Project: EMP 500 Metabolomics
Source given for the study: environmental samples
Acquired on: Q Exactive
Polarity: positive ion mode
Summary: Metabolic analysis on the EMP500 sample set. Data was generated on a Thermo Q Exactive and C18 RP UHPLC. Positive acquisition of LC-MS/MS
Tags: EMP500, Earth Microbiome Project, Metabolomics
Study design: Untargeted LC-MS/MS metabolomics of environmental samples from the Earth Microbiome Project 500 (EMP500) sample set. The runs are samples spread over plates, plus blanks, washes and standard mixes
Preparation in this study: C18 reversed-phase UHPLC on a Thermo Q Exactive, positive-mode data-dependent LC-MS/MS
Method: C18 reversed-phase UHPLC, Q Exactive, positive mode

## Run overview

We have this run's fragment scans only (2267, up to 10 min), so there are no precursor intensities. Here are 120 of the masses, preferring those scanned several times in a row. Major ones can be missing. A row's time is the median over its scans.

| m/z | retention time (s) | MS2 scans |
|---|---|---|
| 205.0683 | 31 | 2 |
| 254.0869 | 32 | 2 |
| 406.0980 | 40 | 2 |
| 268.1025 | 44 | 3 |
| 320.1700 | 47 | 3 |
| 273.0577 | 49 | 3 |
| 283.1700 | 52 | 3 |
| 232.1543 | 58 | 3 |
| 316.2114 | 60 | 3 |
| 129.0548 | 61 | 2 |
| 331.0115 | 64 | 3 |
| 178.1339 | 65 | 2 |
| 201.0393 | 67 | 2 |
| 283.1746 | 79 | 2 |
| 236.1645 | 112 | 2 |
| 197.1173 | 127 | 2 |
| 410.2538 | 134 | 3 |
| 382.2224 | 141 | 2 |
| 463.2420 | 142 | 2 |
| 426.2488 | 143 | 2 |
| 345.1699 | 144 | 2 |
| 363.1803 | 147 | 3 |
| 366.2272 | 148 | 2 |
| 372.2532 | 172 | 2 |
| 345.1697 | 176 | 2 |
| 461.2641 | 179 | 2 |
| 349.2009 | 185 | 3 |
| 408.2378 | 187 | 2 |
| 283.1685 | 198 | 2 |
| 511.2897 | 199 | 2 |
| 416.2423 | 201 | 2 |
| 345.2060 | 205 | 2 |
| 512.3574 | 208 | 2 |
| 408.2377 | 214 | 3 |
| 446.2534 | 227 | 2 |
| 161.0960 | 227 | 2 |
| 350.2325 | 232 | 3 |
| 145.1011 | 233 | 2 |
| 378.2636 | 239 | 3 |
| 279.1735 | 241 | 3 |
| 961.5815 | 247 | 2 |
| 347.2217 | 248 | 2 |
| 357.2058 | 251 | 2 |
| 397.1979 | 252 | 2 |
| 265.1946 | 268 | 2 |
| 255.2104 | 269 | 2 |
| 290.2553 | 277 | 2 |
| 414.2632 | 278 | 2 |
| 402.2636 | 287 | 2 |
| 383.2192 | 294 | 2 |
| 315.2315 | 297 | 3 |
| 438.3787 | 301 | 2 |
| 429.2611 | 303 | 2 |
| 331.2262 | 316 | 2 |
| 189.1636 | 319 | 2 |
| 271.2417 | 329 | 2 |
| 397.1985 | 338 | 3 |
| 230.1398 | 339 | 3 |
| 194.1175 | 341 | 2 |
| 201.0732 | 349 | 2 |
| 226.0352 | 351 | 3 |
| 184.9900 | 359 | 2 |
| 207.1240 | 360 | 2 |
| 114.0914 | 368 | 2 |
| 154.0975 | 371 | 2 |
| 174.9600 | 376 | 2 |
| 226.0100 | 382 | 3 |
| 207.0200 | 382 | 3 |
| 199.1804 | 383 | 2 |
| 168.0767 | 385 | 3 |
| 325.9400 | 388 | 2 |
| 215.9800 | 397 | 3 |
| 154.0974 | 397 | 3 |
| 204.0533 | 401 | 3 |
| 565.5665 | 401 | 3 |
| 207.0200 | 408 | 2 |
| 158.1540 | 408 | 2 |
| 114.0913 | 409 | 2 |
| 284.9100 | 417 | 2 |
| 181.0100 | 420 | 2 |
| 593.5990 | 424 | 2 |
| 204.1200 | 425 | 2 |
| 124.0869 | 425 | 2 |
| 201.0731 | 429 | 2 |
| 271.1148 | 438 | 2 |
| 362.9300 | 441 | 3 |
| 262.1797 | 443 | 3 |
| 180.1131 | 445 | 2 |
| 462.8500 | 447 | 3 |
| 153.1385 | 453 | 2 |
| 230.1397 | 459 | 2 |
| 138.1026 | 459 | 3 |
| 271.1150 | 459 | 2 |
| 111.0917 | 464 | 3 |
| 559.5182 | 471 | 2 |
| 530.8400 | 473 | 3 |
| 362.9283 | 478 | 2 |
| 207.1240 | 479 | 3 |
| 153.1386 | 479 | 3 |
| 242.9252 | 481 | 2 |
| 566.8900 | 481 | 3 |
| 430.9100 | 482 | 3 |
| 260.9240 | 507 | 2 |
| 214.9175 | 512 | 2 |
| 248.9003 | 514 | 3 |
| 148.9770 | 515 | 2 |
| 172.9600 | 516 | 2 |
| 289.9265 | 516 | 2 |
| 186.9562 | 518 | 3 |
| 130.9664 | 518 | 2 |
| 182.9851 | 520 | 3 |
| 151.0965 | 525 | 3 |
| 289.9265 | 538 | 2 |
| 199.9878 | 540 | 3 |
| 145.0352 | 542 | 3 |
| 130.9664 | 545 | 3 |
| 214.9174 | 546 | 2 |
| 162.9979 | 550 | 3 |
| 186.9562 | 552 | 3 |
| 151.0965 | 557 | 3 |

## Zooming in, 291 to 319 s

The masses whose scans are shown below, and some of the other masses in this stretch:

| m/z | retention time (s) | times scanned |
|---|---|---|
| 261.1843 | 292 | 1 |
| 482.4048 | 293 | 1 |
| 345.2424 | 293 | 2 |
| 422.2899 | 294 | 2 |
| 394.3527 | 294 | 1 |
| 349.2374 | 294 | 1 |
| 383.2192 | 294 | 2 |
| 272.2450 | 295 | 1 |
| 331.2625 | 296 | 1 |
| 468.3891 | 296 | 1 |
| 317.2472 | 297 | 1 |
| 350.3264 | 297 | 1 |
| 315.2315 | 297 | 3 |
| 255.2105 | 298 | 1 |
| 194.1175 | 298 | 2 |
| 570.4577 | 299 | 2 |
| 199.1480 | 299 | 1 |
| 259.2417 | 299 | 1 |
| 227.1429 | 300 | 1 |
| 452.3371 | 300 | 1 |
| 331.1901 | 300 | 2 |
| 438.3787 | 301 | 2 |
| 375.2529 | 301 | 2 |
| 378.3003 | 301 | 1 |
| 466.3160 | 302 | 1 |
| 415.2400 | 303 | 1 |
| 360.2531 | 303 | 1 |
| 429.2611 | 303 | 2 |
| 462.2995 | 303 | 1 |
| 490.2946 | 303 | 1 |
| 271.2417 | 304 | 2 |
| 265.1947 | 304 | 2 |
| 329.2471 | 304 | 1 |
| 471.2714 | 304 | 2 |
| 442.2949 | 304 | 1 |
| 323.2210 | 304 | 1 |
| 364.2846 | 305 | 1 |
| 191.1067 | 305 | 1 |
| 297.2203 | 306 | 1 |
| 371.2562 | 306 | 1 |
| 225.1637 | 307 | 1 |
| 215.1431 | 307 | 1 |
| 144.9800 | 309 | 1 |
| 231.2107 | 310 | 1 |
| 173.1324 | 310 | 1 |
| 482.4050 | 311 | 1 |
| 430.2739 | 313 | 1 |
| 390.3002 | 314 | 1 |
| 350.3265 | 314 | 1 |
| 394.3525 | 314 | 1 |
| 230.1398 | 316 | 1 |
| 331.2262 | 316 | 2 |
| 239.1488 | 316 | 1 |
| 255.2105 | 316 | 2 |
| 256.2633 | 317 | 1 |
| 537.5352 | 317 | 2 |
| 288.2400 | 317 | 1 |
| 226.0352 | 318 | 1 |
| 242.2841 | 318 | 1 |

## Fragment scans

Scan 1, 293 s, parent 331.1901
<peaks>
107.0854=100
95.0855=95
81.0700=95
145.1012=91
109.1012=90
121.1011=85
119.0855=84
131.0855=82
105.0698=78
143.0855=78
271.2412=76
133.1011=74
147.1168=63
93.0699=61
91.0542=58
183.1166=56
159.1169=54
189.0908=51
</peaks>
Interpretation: Level 3: related to the [M+H]+ ion of Bufalin, CC12CCC(O)CC1CCC1C2CCC2(C)C(c3ccc(=O)oc3)CCC12O, with -C4H8 (-56.0626 Da). That gives C20H26O4 ([M+H]+). The link is tentative.
Peaks: 189.0908 C12H13O2+; 183.1166 C14H15+; 159.1169 C12H15+; 147.1168 C11H15+; 145.1012 C11H13+; 143.0855 C11H11+; 133.1011 C10H13+; 131.0855 C10H11+; 121.1011 C9H13+; 119.0855 C9H11+; 109.1012 C8H13+; 107.0854 C8H11+; 105.0698 C8H9+; 95.0855 C7H11+; 93.0699 C7H9+; 91.0542 C7H7+; 81.0700 C6H9+

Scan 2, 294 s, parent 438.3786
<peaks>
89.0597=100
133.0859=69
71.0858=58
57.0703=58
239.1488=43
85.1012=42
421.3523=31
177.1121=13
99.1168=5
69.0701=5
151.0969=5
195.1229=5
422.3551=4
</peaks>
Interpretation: Ion C23H52NO6+, likely [M+NH4]+ of C23H48O6; structure open. Estimated probability 0.99.
Peaks: 421.3523 C23H49O6+ loss of NH3; 239.1488 C10H23O6+; 195.1229 C8H19O5+; 151.0969 C6H15O4+; 99.1168 C7H15+; 85.1012 C6H13+; 71.0858 C5H11+; 69.0701 C5H9+; 57.0703 C4H9+

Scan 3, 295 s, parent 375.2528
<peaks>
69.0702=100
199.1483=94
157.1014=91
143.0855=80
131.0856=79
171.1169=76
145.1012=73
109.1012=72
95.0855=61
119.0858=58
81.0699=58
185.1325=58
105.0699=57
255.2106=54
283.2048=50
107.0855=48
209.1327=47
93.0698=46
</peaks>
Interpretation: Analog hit: cholic acid | CC(CCC(=O)O)C1CCC2C3C(O)CC4CC(O)CCC4(C)C3CC(O)C12C | [M+H-2H2O]+ | delta +1.9793 | +O -CH2. That gives C23H35O4+. Treat the relationship as a lead only.
Peaks: 199.1483 C15H19+; 185.1325 C14H17+; 171.1169 C13H15+; 157.1014 C12H13+; 145.1012 C11H13+; 143.0855 C11H11+; 131.0856 C10H11+; 119.0858 C9H11+; 109.1012 C8H13+; 107.0855 C8H11+; 105.0699 C8H9+; 95.0855 C7H11+; 93.0698 C7H9+; 81.0699 C6H9+; 69.0702 C5H9+

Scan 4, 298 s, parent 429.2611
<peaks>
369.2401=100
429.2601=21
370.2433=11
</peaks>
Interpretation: Ion C24H38NaO5+, likely [M+Na]+ of C24H38O5; structure open. Estimated probability 0.96.
Peaks: 429.2601 C24H38NaO5+ (precursor); 369.2401 C22H34NaO3+ loss of C2H4O2

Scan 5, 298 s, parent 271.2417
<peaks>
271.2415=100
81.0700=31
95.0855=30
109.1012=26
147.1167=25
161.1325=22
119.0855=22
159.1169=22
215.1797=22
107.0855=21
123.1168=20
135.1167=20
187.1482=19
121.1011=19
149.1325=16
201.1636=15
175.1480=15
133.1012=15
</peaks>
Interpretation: Composition C20H31+; not identified further. Estimated probability 1.00.
Peaks: 271.2415 C20H31+ (precursor); 215.1797 C16H23+ loss of C4H8; 201.1636 C15H21+ loss of C5H10; 187.1482 C14H19+ loss of C6H12; 175.1480 C13H19+ loss of C7H12; 161.1325 C12H17+; 159.1169 C12H15+; 149.1325 C11H17+; 147.1167 C11H15+; 135.1167 C10H15+; 133.1012 C10H13+; 123.1168 C9H15+; 121.1011 C9H13+; 119.0855 C9H11+; 109.1012 C8H13+; 107.0855 C8H11+; 95.0855 C7H11+; 81.0700 C6H9+

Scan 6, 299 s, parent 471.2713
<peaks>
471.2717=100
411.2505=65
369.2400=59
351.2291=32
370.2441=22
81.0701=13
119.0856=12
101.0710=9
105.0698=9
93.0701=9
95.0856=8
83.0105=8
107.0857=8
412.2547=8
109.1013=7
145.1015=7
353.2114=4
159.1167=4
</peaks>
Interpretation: Ion C26H40NaO6+, likely [M+Na]+ of C26H40O6; structure open. Estimated probability 0.94.
Peaks: 471.2717 C26H40NaO6+ (precursor); 411.2505 C24H36NaO4+ loss of C2H4O2; 369.2400 C22H34NaO3+; 353.2114 C23H29O3+; 351.2291 C22H32NaO2+; 159.1167 C12H15+; 145.1015 C11H13+; 119.0856 C9H11+; 109.1013 C8H13+; 107.0857 C8H11+; 105.0698 C8H9+; 95.0856 C7H11+; 93.0701 C7H9+; 83.0105 C2H4NaO2+; 81.0701 C6H9+

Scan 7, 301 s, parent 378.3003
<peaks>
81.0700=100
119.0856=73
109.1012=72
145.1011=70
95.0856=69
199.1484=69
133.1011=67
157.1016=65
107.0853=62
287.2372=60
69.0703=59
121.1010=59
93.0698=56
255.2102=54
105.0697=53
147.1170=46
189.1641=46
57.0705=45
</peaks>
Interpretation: Composition C23H40NO3+; not identified further. Estimated probability 0.93.
Peaks: 287.2372 C20H31O+ loss of C3H9NO2; 199.1484 C15H19+; 189.1641 C14H21+; 157.1016 C12H13+; 147.1170 C11H15+; 145.1011 C11H13+; 133.1011 C10H13+; 121.1010 C9H13+; 119.0856 C9H11+; 109.1012 C8H13+; 107.0853 C8H11+; 105.0697 C8H9+; 95.0856 C7H11+; 93.0698 C7H9+; 81.0700 C6H9+; 69.0703 C5H9+; 57.0705 C4H9+

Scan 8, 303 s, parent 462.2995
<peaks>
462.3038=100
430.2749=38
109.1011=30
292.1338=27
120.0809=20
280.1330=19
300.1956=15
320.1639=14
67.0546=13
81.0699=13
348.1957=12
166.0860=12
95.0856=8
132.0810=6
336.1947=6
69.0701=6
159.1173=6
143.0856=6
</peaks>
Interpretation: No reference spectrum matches. Formula candidates: C30H40NO3+ 0.69. If right, neutral C30H39NO3, [M+H]+. If C30H40NO3+: assigned product ions: 430.2749 C29H36NO2+, 348.1957 C23H26NO2+, 336.1947 C22H26NO2+, 320.1639 C21H22NO2+, 300.1956 C19H26NO2+, 292.1338 C19H18NO2+, 280.1330 C18H18NO2+, 166.0860 C9H12NO2+, 159.1173 C12H15+, 143.0856 C11H11+, 132.0810 C9H10N+, 120.0809 C8H10N+, 109.1011 C8H13+, 95.0856 C7H11+, 81.0699 C6H9+, 69.0701 C5H9+, 67.0546 C5H7+. Losses from the precursor: CH4O to 430.2749.

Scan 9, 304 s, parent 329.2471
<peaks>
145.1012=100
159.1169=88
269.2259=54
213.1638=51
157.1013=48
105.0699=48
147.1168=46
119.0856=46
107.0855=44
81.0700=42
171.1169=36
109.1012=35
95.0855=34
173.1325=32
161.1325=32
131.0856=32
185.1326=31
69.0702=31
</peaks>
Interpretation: Composition C22H33O2+; not identified further. Estimated probability 1.00.
Peaks: 269.2259 C20H29+ loss of C2H4O2; 213.1638 C16H21+; 185.1326 C14H17+; 173.1325 C13H17+; 171.1169 C13H15+; 161.1325 C12H17+; 159.1169 C12H15+; 157.1013 C12H13+; 147.1168 C11H15+; 145.1012 C11H13+; 131.0856 C10H11+; 119.0856 C9H11+; 109.1012 C8H13+; 107.0855 C8H11+; 105.0699 C8H9+; 95.0855 C7H11+; 81.0700 C6H9+; 69.0702 C5H9+

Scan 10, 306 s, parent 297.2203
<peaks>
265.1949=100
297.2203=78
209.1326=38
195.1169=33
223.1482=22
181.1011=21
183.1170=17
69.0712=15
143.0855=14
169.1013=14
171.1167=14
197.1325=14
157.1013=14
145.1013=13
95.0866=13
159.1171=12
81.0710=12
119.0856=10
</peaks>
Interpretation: Composition C21H29O+; not identified further. Estimated probability 1.00.
Peaks: 297.2203 C21H29O+ (precursor); 265.1949 C20H25+ loss of CH4O; 223.1482 C17H19+ loss of C4H10O; 209.1326 C16H17+ loss of C5H12O; 197.1325 C15H17+; 195.1169 C15H15+; 183.1170 C14H15+; 181.1011 C14H13+; 171.1167 C13H15+; 169.1013 C13H13+; 159.1171 C12H15+; 157.1013 C12H13+; 145.1013 C11H13+; 143.0855 C11H11+; 119.0856 C9H11+

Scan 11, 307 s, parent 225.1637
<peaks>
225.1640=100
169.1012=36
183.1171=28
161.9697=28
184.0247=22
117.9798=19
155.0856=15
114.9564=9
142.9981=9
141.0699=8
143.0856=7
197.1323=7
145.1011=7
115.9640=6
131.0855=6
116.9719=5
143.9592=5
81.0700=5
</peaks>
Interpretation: Tentative composition C17H21+. Estimated probability 0.61.
Peaks: 225.1640 C17H21+ (precursor); 197.1323 C15H17+ loss of C2H4; 183.1171 C14H15+ loss of C3H6; 169.1012 C13H13+ loss of C4H8; 155.0856 C12H11+ loss of C5H10; 145.1011 C11H13+ loss of C6H8; 143.0856 C11H11+ loss of C6H10; 141.0699 C11H9+ loss of C6H12; 131.0855 C10H11+ loss of C7H10; 81.0700 C6H9+

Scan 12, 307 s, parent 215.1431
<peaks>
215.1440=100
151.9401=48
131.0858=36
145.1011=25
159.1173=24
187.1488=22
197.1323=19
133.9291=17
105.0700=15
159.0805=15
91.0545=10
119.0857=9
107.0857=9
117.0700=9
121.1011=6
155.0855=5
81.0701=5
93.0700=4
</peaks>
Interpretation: Composition C15H19O+; not identified further. Estimated probability 1.00.
Peaks: 215.1440 C15H19O+ (precursor); 197.1323 C15H17+ loss of H2O; 187.1488 C14H19+ loss of CO; 159.1173 C12H15+ loss of C3H4O; 159.0805 C11H11O+ loss of C4H8; 155.0855 C12H11+ loss of C3H8O; 145.1011 C11H13+ loss of C4H6O; 131.0858 C10H11+ loss of C5H8O; 121.1011 C9H13+ loss of C6H6O; 119.0857 C9H11+ loss of C6H8O; 117.0700 C9H9+ loss of C6H10O; 107.0857 C8H11+; 105.0700 C8H9+; 93.0700 C7H9+; 91.0545 C7H7+; 81.0701 C6H9+

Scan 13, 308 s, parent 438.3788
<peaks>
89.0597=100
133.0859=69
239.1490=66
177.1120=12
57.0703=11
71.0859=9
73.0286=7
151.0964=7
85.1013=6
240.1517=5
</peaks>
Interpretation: Ion C23H52NO6+, likely [M+NH4]+ of C23H48O6; structure open. Estimated probability 0.88.
Possible structures for C23H48O6 [M+NH4]+ (probability): 2-[2-[2-[2-(2-tridecoxyethoxy)ethoxy]ethoxy]ethoxy]ethanol, CCCCCCCCCCCCCOCCOCCOCCOCCOCCO: 20%; CCCCCCCCCCCC(C)OCCOCCOCCOCCOCCO (in silico): 11%; other: 69%
Peaks: 239.1490 C10H23O6+; 151.0964 C6H15O4+; 85.1013 C6H13+; 73.0286 C3H5O2+; 71.0859 C5H11+; 57.0703 C4H9+

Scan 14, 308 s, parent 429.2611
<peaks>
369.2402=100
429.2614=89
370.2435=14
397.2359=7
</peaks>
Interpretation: Ion C24H38NaO5+, likely [M+Na]+ of C24H38O5; structure open. Estimated probability 0.96.
Peaks: 429.2614 C24H38NaO5+ (precursor); 397.2359 C23H34NaO4+ loss of CH4O; 369.2402 C22H34NaO3+ loss of C2H4O2

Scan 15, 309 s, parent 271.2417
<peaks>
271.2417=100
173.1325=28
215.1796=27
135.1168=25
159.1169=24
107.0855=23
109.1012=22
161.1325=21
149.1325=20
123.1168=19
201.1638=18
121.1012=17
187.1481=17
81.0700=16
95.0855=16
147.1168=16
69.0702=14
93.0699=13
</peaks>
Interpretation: Composition C20H31+; not identified further. Estimated probability 1.00.
Peaks: 271.2417 C20H31+ (precursor); 215.1796 C16H23+ loss of C4H8; 201.1638 C15H21+ loss of C5H10; 187.1481 C14H19+ loss of C6H12; 173.1325 C13H17+ loss of C7H14; 161.1325 C12H17+; 159.1169 C12H15+; 149.1325 C11H17+; 147.1168 C11H15+; 135.1168 C10H15+; 123.1168 C9H15+; 121.1012 C9H13+; 109.1012 C8H13+; 107.0855 C8H11+; 95.0855 C7H11+; 93.0699 C7H9+; 81.0700 C6H9+; 69.0702 C5H9+

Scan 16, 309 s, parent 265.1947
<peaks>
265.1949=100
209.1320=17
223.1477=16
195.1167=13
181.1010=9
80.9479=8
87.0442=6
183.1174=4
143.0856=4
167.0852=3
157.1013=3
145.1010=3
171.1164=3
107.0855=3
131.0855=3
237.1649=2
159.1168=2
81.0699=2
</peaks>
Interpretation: Composition C20H25+; not identified further. Estimated probability 1.00.
Peaks: 265.1949 C20H25+ (precursor); 237.1649 C18H21+ loss of C2H4; 223.1477 C17H19+ loss of C3H6; 209.1320 C16H17+ loss of C4H8; 195.1167 C15H15+ loss of C5H10; 183.1174 C14H15+ loss of C6H10; 181.1010 C14H13+ loss of C6H12; 171.1164 C13H15+ loss of C7H10; 167.0852 C13H11+ loss of C7H14; 159.1168 C12H15+; 157.1013 C12H13+; 145.1010 C11H13+; 143.0856 C11H11+; 131.0855 C10H11+; 107.0855 C8H11+; 81.0699 C6H9+

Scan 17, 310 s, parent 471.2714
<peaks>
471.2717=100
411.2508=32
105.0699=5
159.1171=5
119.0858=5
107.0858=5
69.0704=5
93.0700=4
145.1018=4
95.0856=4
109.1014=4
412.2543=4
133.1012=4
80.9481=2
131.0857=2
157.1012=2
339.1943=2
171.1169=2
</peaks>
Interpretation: Ion C26H40NaO6+, likely [M+Na]+ of C26H40O6; structure open. Estimated probability 0.99.
Peaks: 471.2717 C26H40NaO6+ (precursor); 411.2508 C24H36NaO4+ loss of C2H4O2; 339.1943 C20H28NaO3+; 171.1169 C13H15+; 159.1171 C12H15+; 157.1012 C12H13+; 145.1018 C11H13+; 133.1012 C10H13+; 131.0857 C10H11+; 119.0858 C9H11+; 109.1014 C8H13+; 107.0858 C8H11+; 105.0699 C8H9+; 95.0856 C7H11+; 93.0700 C7H9+; 69.0704 C5H9+

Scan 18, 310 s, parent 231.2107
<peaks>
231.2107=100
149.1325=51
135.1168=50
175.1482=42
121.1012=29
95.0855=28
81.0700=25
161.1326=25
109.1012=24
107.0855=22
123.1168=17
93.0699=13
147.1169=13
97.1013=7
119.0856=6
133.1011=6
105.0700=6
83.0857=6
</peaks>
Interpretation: Composition C17H27+; not identified further. Estimated probability 1.00.
Peaks: 231.2107 C17H27+ (precursor); 175.1482 C13H19+ loss of C4H8; 161.1326 C12H17+ loss of C5H10; 149.1325 C11H17+ loss of C6H10; 147.1169 C11H15+ loss of C6H12; 135.1168 C10H15+ loss of C7H12; 133.1011 C10H13+ loss of C7H14; 123.1168 C9H15+; 121.1012 C9H13+; 119.0856 C9H11+; 109.1012 C8H13+; 107.0855 C8H11+; 105.0700 C8H9+; 97.1013 C7H13+; 95.0855 C7H11+; 93.0699 C7H9+; 83.0857 C6H11+; 81.0700 C6H9+

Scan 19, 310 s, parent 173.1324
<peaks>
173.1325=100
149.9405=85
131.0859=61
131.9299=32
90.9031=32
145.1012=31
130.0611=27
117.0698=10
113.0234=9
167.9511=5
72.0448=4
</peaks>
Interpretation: Tentative composition C13H17+. This scan alone may not settle the call.

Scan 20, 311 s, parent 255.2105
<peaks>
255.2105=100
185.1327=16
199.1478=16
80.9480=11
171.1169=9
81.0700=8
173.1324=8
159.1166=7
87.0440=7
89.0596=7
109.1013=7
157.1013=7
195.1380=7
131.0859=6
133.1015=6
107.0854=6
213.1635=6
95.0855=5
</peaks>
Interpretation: Composition C19H27+; not identified further. Estimated probability 0.99.
Peaks: 255.2105 C19H27+ (precursor); 213.1635 C16H21+ loss of C3H6; 199.1478 C15H19+ loss of C4H8; 185.1327 C14H17+ loss of C5H10; 173.1324 C13H17+ loss of C6H10; 171.1169 C13H15+ loss of C6H12; 159.1166 C12H15+ loss of C7H12; 157.1013 C12H13+ loss of C7H14; 133.1015 C10H13+; 131.0859 C10H11+; 109.1013 C8H13+; 107.0854 C8H11+; 95.0855 C7H11+; 81.0700 C6H9+

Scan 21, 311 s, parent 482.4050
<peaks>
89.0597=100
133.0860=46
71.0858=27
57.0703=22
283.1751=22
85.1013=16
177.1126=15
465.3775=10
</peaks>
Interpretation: Ion C25H56NO7+, likely [M+NH4]+ of C25H52O7; structure open. Estimated probability 0.99.
Peaks: 465.3775 C25H53O7+ loss of NH3; 283.1751 C12H27O7+; 85.1013 C6H13+; 71.0858 C5H11+; 57.0703 C4H9+

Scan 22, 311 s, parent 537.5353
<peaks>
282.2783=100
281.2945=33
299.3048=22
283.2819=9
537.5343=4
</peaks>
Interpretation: Tentatively N-[2-(hexadecanoylamino)ethyl]hexadecanamide, CCCCCCCCCCCCCCCC(=O)NCCNC(=O)CCCCCCCCCCCCCCC or a related isomer (C34H68N2O2, [M+H]+). Estimated probability 0.68.
Peaks: 537.5343 C34H69N2O2+ (precursor); 299.3048 C18H39N2O+; 282.2783 C18H36NO+; 281.2945 C18H37N2+

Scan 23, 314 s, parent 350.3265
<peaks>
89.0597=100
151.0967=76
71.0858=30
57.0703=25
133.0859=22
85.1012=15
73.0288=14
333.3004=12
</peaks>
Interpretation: Tentatively 2-[2-(2-tridecoxyethoxy)ethoxy]ethanol, CCCCCCCCCCCCCOCCOCCOCCO or a related isomer (C19H40O4, [M+NH4]+). Estimated probability 0.58. Likely class: Organooxygen compounds.
Peaks: 333.3004 C19H41O4+ loss of NH3; 151.0967 C6H15O4+; 85.1012 C6H13+; 73.0288 C3H5O2+; 71.0858 C5H11+; 57.0703 C4H9+

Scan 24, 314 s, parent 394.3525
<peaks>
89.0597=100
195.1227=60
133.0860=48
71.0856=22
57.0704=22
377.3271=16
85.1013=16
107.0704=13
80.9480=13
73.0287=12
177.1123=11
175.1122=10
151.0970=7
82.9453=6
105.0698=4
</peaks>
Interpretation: Ion C21H48NO5+, likely [M+NH4]+ of C21H44O5; structure open. Estimated probability 0.96.
Peaks: 377.3271 C21H45O5+ loss of NH3; 195.1227 C8H19O5+; 151.0970 C6H15O4+; 107.0704 C4H11O3+; 105.0698 C8H9+; 85.1013 C6H13+; 73.0287 C3H5O2+; 71.0856 C5H11+; 57.0704 C4H9+

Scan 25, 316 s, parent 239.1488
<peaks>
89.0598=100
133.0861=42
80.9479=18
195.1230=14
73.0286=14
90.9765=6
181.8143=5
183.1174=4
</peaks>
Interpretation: [M+H]+ of C10H22O6: pentaethylene glycol, OCCOCCOCCOCCOCCO. Estimated probability 0.91.
Possible structures for C10H22O6 [M+H]+ (probability): pentaethylene glycol, OCCOCCOCCOCCOCCO: 91%; other: 9%
Peaks: 195.1230 C8H19O5+ loss of C2H4O; 133.0861 C6H13O3+; 89.0598 C4H9O2+; 73.0286 C3H5O2+

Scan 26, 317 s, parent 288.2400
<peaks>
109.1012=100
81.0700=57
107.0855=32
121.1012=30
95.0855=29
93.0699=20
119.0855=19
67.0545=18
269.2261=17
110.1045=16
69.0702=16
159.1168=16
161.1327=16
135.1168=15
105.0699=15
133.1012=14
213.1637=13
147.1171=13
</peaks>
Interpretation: Composition C20H31O+; not identified further. What was isolated is the M+1 isotope of that ion. Estimated probability 0.98.

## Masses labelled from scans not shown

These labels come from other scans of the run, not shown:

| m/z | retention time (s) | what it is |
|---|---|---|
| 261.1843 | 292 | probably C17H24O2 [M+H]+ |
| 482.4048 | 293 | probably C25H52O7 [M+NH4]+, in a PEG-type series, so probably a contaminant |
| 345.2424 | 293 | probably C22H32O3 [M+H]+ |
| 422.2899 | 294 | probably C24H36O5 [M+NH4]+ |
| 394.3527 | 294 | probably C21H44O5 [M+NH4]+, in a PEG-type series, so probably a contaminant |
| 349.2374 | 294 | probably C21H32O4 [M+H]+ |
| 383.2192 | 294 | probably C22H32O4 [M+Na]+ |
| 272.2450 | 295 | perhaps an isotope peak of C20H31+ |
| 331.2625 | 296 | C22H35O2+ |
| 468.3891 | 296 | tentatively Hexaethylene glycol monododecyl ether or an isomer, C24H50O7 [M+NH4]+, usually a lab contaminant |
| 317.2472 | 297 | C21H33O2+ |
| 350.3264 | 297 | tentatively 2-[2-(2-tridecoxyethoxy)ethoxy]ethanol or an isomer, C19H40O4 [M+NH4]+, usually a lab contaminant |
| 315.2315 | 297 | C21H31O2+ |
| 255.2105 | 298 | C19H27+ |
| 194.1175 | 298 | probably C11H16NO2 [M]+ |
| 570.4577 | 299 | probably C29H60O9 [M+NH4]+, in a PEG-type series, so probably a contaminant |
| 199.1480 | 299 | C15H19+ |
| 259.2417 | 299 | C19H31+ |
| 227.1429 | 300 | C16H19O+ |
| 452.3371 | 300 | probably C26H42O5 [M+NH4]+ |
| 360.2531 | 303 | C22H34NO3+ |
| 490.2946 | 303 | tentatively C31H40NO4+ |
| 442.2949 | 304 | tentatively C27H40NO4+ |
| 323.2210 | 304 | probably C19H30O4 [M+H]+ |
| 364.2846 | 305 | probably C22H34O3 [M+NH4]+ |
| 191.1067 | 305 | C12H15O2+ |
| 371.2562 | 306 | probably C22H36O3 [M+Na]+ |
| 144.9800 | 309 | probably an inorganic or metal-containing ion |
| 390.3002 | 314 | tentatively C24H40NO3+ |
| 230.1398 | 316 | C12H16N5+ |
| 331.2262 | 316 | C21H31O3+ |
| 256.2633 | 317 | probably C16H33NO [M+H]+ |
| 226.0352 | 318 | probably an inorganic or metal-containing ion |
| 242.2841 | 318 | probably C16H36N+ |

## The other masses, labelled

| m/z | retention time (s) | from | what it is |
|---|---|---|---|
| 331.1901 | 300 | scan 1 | probably C20H26O4 [M+H]+ |
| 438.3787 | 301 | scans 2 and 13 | probably C23H48O6 [M+NH4]+, in a PEG-type series, so probably a contaminant |
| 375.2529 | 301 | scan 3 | C23H35O4+ |
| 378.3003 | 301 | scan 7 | C23H40NO3+ |
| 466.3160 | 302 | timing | probably [M+NH4]+ of the molecule that gives 471.2714 (C26H40O6) |
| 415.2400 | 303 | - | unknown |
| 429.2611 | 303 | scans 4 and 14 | probably C24H38O5 [M+Na]+ |
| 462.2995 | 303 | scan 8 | unknown |
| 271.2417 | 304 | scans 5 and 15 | C20H31+ |
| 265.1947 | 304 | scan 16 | C20H25+ |
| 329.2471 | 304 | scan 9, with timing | probably [M+H-H2O]+ of the molecule that gives 364.2846 (C22H34O3) |
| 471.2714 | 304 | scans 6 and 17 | probably C26H40O6 [M+Na]+ |
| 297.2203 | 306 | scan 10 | C21H29O+ |
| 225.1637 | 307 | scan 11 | tentatively C17H21+ |
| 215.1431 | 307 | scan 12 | C15H19O+ |
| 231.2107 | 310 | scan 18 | C17H27+ |
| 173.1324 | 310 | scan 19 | tentatively C13H17+ |
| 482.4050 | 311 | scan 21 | probably C25H52O7 [M+NH4]+, in a PEG-type series, so probably a contaminant |
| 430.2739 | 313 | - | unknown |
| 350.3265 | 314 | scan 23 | tentatively 2-[2-(2-tridecoxyethoxy)ethoxy]ethanol or an isomer, C19H40O4 [M+NH4]+, usually a lab contaminant |
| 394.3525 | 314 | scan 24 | probably C21H44O5 [M+NH4]+, in a PEG-type series, so probably a contaminant |
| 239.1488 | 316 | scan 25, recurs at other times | pentaethylene glycol, C10H22O6 [M+H]+, usually a lab contaminant (perhaps background, or a peak's tail) |
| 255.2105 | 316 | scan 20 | C19H27+ |
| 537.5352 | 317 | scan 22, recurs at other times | tentatively N-[2-(hexadecanoylamino)ethyl]hexadecanamide or an isomer, C34H68N2O2 [M+H]+, usually a lab contaminant (perhaps background, or a peak's tail) |
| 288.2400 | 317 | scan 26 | perhaps an isotope peak of C20H31O+ |

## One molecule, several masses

- At 304 s, 2 masses probably come from one molecule, C26H40O6: 471.2714 [M+Na]+ and 466.3160 [M+NH4]+.
- At 305 s, 2 masses probably come from one molecule, C22H34O3: 364.2846 [M+NH4]+ and 329.2471 [M+H-H2O]+.